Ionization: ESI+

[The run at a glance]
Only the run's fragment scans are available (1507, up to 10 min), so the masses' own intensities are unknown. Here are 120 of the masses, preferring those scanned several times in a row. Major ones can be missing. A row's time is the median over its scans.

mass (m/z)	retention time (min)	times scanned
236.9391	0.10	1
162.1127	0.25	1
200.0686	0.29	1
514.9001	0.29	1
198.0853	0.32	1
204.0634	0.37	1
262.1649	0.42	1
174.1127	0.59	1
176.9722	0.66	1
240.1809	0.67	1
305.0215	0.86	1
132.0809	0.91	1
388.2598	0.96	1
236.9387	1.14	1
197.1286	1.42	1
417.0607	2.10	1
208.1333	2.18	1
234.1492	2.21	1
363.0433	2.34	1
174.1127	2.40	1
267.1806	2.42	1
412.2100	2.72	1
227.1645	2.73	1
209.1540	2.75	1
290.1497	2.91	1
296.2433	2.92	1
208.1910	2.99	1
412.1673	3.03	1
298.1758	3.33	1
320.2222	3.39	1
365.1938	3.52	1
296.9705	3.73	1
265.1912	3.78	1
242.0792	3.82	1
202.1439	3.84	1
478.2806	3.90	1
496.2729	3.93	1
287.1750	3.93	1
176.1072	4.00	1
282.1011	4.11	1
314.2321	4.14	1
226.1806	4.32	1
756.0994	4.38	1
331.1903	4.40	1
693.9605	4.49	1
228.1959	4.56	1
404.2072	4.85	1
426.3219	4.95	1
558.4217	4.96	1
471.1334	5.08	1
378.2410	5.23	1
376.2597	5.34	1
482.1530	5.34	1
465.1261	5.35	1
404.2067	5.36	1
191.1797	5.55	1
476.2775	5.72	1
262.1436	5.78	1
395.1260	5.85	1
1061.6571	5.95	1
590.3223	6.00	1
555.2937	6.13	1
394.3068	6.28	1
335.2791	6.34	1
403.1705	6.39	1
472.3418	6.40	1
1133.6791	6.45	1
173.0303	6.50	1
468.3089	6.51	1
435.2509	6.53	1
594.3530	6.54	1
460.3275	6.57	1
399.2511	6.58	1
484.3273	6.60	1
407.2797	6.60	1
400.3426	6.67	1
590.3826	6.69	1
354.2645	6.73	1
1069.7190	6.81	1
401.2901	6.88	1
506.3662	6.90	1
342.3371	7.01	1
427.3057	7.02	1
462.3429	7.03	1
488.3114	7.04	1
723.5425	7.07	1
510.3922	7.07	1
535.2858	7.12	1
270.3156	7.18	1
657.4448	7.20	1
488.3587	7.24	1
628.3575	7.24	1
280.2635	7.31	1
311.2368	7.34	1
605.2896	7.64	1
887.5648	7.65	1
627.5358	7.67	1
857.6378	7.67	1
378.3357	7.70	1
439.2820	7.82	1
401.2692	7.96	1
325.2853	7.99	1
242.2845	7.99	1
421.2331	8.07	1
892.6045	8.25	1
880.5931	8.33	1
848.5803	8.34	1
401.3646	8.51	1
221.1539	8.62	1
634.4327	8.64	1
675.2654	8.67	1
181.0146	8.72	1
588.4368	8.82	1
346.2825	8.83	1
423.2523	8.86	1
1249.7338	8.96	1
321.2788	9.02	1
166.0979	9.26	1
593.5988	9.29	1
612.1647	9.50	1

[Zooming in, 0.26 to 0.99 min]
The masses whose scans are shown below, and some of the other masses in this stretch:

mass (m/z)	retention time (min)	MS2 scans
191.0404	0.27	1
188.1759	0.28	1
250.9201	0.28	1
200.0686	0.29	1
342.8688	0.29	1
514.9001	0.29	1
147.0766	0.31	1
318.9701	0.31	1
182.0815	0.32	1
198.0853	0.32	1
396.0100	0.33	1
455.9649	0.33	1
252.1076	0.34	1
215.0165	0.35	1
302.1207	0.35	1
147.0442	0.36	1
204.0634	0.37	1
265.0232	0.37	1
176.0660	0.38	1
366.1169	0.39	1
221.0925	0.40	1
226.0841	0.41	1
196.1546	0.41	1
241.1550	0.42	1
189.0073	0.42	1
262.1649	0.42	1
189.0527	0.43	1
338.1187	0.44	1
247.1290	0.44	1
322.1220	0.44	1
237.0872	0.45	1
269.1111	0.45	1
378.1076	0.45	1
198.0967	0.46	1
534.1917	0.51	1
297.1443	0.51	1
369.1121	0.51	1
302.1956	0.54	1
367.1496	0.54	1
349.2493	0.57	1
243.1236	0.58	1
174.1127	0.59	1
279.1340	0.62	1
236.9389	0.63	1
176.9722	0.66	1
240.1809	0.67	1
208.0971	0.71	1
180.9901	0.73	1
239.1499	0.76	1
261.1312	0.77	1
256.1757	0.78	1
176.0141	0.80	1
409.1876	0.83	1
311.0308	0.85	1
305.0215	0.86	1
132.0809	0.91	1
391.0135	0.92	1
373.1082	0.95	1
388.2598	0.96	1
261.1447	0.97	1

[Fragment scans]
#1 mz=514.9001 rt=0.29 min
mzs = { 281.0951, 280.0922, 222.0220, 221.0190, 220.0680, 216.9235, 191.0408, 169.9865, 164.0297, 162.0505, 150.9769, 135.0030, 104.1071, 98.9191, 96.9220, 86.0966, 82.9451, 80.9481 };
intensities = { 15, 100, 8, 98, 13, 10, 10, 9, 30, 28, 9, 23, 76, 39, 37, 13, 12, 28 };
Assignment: Fragments with one fitting formula: 104.1071 C5H14NO+, 86.0966 C5H12N+. Formula: undetermined. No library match.

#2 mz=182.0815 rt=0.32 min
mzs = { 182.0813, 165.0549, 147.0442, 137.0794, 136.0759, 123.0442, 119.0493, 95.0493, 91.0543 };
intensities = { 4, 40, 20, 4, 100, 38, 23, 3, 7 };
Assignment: Neutral formula C9H11NO3 ([M+H]+); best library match Tyrosine, SMILES C(=O)(O)C(N)Cc1ccc(O)cc1. A positional isomer or stereoisomer could give the same spectrum.
Annotated peaks: 182.0813 = precursor; 165.0549 = C9H9O3+ (NH3 lost); 147.0442 = C9H7O2+ (H2O + NH3 lost); 136.0759 = C8H10NO+ (CH2O2 lost); 123.0442 = C7H7O2+ (C2H5NO lost); 119.0493 = C8H7O+ (CH5NO2 lost); 95.0493 = C6H7O+ (C3H5NO2 lost); 91.0543 = C7H7+ (C2H5NO3 lost)

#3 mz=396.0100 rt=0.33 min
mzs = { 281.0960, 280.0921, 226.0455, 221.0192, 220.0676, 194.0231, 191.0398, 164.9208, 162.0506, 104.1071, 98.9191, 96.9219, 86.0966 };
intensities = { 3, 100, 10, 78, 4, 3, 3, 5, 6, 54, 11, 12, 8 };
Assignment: Fragments with one fitting formula: 104.1071 C5H14NO+, 86.0966 C5H12N+. Formula: undetermined. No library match.

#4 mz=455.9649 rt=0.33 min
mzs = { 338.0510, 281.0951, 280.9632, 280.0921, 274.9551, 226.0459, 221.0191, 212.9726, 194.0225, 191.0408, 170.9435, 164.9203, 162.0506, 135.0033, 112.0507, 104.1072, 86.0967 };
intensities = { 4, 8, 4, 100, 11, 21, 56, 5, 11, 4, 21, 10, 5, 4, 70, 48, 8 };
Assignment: Fragments with one fitting formula: 112.0507 C4H6N3O+, 104.1072 C5H14NO+, 86.0967 C5H12N+. Formula: undetermined. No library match.

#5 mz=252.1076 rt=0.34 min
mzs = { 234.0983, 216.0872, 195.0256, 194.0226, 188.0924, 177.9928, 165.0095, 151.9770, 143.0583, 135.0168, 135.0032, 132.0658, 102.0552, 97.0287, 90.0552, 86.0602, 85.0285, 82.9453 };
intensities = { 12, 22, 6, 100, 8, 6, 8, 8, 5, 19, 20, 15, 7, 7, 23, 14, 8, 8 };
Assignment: Likely formula C9H17NO7 ([M+H]+, ion C9H18NO7+). Much of the strong signal is not assigned to this ion.

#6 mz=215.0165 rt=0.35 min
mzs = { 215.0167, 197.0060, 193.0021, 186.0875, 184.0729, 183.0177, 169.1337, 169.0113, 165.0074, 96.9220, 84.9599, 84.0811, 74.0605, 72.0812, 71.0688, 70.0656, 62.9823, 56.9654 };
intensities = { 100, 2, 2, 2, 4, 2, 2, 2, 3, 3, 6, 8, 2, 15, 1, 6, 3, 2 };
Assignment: Neutral losses: H2O to 197.0060, CH2O2 to 169.0113. Formula: undetermined. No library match.

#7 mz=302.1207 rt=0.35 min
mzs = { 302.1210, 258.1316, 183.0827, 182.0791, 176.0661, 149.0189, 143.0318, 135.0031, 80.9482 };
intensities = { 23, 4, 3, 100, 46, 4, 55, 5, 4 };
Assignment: Likely CC(C)C(NC(C=O)C(O)C(O)C(O)CO)C(=O)O (C11H21NO7, [M+Na]+). A better scan would help confirm this.
Annotated peaks: 302.1210 = precursor; 182.0791 = C7H13NNaO3+; 143.0318 = C4H8NaO4+
Ranked candidates for C11H21NO7 [M+Na]+: CC(C)C(NC(C=O)C(O)C(O)C(O)CO)C(=O)O 75%; not listed 25%

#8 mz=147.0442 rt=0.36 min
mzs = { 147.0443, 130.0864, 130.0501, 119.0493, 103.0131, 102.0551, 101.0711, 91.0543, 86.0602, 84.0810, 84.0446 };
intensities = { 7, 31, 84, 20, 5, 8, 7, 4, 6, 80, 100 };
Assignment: Neutral losses: CO to 119.0493. Fragments with one fitting formula: 86.0602 C4H8NO+, 84.0810 C5H10N+, 84.0446 C4H6NO+. Formula: undetermined. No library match.

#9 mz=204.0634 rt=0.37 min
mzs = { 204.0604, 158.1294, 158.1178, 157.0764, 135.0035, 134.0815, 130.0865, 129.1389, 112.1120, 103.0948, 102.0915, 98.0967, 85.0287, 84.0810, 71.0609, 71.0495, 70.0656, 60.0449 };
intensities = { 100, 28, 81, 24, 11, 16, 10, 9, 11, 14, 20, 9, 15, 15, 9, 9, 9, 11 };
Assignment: Appears at about the same time as scan 2, and together they fit one molecule, C9H11NO3, as [M+H]+ there and [M+Na]+ here. So this ion is probably C9H11NNaO3+.

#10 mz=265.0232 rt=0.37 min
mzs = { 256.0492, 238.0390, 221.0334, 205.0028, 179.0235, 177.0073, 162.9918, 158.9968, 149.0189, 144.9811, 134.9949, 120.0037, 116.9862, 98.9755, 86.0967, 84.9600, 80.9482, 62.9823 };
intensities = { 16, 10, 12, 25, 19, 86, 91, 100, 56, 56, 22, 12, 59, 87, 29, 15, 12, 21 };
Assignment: Probably not a sample metabolite as such: calcium adduct ion, CaC7H13O8+.

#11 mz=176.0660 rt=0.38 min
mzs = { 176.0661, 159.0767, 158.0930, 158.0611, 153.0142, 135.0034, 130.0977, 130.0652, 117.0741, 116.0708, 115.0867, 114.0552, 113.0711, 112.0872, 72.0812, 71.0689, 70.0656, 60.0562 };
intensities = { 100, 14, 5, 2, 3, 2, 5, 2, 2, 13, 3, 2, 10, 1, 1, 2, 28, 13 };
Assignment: Fragments with one fitting formula: 113.0711 C5H9N2O+. Formula: undetermined. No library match.

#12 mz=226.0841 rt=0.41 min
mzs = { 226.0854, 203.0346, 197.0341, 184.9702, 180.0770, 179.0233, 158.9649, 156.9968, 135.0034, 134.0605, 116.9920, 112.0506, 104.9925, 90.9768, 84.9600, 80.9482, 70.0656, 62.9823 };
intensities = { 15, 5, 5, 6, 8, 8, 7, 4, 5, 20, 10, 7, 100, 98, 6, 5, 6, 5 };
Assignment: Fragments with one fitting formula: 112.0506 C4H6N3O+, 70.0656 C4H8N+. Formula: undetermined. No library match.

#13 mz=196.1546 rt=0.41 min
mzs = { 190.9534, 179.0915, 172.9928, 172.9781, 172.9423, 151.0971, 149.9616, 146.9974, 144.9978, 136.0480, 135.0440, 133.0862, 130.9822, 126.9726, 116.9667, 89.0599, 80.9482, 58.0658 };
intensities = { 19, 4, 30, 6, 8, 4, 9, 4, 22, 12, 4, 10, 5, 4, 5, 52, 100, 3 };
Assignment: The ion is C8H22NO4+. Much of the strong signal is not assigned to this ion.

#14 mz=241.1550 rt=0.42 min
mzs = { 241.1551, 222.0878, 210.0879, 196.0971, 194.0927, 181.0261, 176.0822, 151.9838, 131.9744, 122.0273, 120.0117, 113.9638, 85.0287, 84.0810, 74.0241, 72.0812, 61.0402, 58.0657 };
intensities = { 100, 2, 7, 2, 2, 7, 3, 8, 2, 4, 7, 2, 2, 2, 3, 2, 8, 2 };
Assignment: Best ion formula, uncertain: C12H21N2O3+. A better scan would help confirm this.

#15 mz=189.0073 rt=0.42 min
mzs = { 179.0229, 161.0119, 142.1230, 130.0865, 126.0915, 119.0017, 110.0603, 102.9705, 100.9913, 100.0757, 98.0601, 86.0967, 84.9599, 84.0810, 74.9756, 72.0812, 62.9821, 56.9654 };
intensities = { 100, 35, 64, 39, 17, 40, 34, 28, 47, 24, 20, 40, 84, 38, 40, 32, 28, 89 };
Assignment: Probably not a sample metabolite as such: calcium adduct ion, CaC5H9O5+.

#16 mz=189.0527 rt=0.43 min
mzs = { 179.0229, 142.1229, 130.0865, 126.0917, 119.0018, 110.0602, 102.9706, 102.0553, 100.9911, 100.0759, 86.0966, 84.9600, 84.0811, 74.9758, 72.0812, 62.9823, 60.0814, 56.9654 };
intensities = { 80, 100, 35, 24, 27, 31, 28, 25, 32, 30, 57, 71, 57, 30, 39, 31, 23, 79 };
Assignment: Fragments with one fitting formula: 110.0602 C6H8NO+, 102.0553 C4H8NO2+, 100.0759 C5H10NO+, 84.0811 C5H10N+, 72.0812 C4H10N+, 60.0814 C3H10N+. Formula: undetermined. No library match.

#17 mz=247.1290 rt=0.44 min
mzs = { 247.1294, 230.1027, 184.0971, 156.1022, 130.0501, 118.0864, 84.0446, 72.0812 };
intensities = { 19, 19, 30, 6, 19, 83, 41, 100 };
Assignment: Likely gamma-glutamylvaline, CC(C)C(NC(=O)CCC(N)C(=O)O)C(=O)O (C10H18N2O5, [M+H]+).
Annotated peaks: 247.1294 = precursor; 230.1027 = C10H16NO5+ (NH3 lost); 184.0971 = C9H14NO3+ (CH5NO2 lost); 156.1022 = C8H14NO2+ (C2H5NO3 lost); 130.0501 = C5H8NO3+ from *C(=O)CCC(N)C(=O)O; 118.0864 = C5H12NO2+ from *NC(C(=O)O)C(C)C; 84.0446 = C4H6NO+; 72.0812 = C4H10N+ valine immonium
Ranked candidates for C10H18N2O5 [M+H]+: gamma-glutamylvaline, CC(C)C(NC(=O)CCC(N)C(=O)O)C(=O)O 71%; 2-amino-5-[[(1S)-1-carboxybutyl]amino]-5-oxopentanoic acid, CCCC(NC(=O)CCC(N)C(=O)O)C(=O)O 4%; not listed 25%

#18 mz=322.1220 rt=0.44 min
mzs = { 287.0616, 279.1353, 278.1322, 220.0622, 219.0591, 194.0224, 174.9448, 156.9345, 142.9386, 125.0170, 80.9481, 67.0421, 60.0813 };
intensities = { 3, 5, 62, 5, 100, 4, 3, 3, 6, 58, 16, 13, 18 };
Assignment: Neutral losses: CO2 to 278.1322. Tentative formulas, best first: C15H20N3O3S+ 0.80. Top candidate: [M+H]+ of C15H19N3O3S. Assuming C15H20N3O3S+: fragment formulas: 278.1322 C14H20N3OS+, 219.0591 C11H11N2OS+, 125.0170 C5H5N2S+, 60.0813 C3H10N+. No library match.

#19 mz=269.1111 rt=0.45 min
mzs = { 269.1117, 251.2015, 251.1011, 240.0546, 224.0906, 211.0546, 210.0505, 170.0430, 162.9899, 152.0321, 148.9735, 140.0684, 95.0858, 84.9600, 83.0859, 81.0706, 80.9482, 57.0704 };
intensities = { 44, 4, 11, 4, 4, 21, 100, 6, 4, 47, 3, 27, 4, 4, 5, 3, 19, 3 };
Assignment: Comes out with scan 17, and the two masses fit one molecule, C10H18N2O5, as [M+H]+ there and [M+Na]+ here. So this ion is probably C10H18N2NaO5+.
Annotated peaks: 269.1117 = precursor; 251.1011 = C10H16N2NaO4+ (H2O lost); 224.0906 = C9H15NNaO4+ (CH3NO lost); 170.0430 = C5H9NNaO4+ (C5H9NO lost); 152.0321 = C5H7NNaO3+; 140.0684 = C5H11NNaO2+; 95.0858 = C7H11+; 83.0859 = C6H11+
Ranked candidates for C10H18N2O5 [M+Na]+: gamma-glutamylvaline, CC(C)C(NC(=O)CCC(N)C(=O)O)C(=O)O 10%; 2-amino-5-[[(1S)-1-carboxybutyl]amino]-5-oxopentanoic acid, CCCC(NC(=O)CCC(N)C(=O)O)C(=O)O 4%; not listed 86%

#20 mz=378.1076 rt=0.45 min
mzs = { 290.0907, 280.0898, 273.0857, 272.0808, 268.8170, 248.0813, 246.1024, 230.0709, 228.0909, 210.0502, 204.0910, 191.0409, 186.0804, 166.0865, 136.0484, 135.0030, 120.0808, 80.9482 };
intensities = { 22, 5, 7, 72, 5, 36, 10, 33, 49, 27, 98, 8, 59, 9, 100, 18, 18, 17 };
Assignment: Fragments with one fitting formula: 120.0808 C8H10N+. Formula: undetermined. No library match.

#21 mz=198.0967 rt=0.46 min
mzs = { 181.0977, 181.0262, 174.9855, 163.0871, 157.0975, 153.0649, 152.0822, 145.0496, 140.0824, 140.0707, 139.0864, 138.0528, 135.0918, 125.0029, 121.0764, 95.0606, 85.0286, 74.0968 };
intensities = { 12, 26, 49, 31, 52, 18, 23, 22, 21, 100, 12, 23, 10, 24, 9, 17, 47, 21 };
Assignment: Fragments with one fitting formula: 74.0968 C4H12N+. Formula: undetermined. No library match.

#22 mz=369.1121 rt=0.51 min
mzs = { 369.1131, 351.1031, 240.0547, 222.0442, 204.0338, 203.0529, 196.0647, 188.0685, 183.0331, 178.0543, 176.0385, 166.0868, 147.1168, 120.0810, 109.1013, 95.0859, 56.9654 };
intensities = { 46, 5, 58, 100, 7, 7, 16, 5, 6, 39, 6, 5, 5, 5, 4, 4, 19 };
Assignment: Fragments with one fitting formula: 147.1168 C11H15+, 120.0810 C8H10N+. Formula: undetermined. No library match.

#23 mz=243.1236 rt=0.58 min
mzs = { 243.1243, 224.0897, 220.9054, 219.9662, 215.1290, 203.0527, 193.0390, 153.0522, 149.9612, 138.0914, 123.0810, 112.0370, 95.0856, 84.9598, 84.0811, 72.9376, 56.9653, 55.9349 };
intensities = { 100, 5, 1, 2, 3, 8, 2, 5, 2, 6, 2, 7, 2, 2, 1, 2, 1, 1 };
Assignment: Neutral losses: CO to 215.1290. Fragments with one fitting formula: 138.0914 C8H12NO+, 123.0810 C8H11O+, 95.0856 C7H11+, 84.0811 C5H10N+. Formula: undetermined. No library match.

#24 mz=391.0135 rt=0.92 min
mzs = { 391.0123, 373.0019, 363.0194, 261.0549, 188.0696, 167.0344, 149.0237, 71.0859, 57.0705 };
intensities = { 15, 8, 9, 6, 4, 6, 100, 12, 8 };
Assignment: Fragments with one fitting formula: 71.0859 C5H11+, 57.0705 C4H9+. Formula: undetermined. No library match.

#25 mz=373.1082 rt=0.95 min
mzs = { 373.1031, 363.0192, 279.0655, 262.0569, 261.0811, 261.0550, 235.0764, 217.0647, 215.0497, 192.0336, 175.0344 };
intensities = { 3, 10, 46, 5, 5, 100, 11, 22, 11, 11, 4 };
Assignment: Formula: undetermined. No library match.

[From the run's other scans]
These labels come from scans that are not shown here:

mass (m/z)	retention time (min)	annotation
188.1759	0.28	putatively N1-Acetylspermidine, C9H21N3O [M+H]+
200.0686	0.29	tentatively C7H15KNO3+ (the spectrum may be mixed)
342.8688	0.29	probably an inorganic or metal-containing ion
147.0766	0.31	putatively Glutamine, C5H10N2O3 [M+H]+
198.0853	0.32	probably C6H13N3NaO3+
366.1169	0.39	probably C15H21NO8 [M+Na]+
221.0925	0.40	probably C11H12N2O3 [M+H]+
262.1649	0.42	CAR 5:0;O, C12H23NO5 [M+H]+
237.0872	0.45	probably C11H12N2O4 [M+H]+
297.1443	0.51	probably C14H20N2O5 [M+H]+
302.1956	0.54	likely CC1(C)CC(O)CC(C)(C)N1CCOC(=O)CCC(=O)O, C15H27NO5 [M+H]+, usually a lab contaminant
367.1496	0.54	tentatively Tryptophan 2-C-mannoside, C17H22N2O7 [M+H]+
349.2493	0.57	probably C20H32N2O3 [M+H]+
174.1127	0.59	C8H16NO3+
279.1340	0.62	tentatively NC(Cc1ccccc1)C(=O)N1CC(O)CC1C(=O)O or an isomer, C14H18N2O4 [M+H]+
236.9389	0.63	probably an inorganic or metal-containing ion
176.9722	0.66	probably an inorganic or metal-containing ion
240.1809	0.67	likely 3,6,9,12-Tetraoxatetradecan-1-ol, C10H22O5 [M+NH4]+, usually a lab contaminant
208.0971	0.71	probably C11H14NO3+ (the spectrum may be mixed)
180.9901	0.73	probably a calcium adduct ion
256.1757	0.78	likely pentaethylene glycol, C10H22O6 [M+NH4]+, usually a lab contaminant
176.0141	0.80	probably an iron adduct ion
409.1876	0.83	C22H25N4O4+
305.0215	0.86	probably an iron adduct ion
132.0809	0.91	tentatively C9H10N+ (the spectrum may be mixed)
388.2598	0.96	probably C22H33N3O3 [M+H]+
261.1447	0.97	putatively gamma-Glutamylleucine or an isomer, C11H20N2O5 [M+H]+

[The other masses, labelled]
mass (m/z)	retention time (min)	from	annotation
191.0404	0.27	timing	probably [M+2Na-H]+ of the molecule that gives 147.0766 (putatively Glutamine)
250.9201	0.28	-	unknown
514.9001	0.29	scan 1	unknown
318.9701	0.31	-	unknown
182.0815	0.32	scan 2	putatively Tyrosine, C9H11NO3 [M+H]+
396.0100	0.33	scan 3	unknown
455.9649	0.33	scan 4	unknown
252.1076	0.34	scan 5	probably C9H17NO7 [M+H]+ (the spectrum may be mixed)
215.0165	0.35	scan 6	unknown
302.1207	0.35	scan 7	likely CC(C)C(NC(C=O)C(O)C(O)C(O)CO)C(=O)O, C11H21NO7 [M+Na]+
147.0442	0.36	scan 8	unknown
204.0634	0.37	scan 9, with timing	probably [M+Na]+ of the molecule that gives 182.0815 (putatively Tyrosine)
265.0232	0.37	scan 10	probably a calcium adduct ion
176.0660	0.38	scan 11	unknown
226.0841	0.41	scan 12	unknown
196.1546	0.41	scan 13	probably C8H22NO4+ (the spectrum may be mixed)
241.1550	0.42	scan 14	tentatively C12H21N2O3+
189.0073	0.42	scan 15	probably a calcium adduct ion
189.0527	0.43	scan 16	unknown
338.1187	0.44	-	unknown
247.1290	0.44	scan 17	likely gamma-glutamylvaline, C10H18N2O5 [M+H]+
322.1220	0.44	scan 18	unknown
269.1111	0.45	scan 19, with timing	probably [M+Na]+ of the molecule that gives 247.1290 (likely gamma-glutamylvaline)
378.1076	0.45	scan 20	unknown
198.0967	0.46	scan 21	unknown
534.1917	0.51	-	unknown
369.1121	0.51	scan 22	unknown
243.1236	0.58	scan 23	unknown
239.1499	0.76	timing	probably [M+H]+ of the molecule that gives 256.1757 (likely pentaethylene glycol), usually a lab contaminant
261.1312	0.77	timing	probably [M+Na]+ of the molecule that gives 256.1757 (likely pentaethylene glycol), usually a lab contaminant
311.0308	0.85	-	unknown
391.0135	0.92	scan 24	unknown
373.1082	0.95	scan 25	unknown

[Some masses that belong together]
- At 0.31 min, 2 masses probably come from one molecule, putatively Glutamine (C5H10N2O3): 147.0766 [M+H]+ and 191.0404 [M+2Na-H]+.
- At 0.32 min, 2 masses probably come from one molecule, putatively Tyrosine (C9H11NO3): 182.0815 [M+H]+ and 204.0634 [M+Na]+.
- At 0.44 min, 2 masses probably come from one molecule, likely gamma-glutamylvaline (C10H18N2O5): 247.1290 [M+H]+ and 269.1111 [M+Na]+.
- At 0.78 min, 3 masses probably come from one molecule, likely pentaethylene glycol (C10H22O6), usually a lab contaminant: 256.1757 [M+NH4]+, 239.1499 [M+H]+ and 261.1312 [M+Na]+.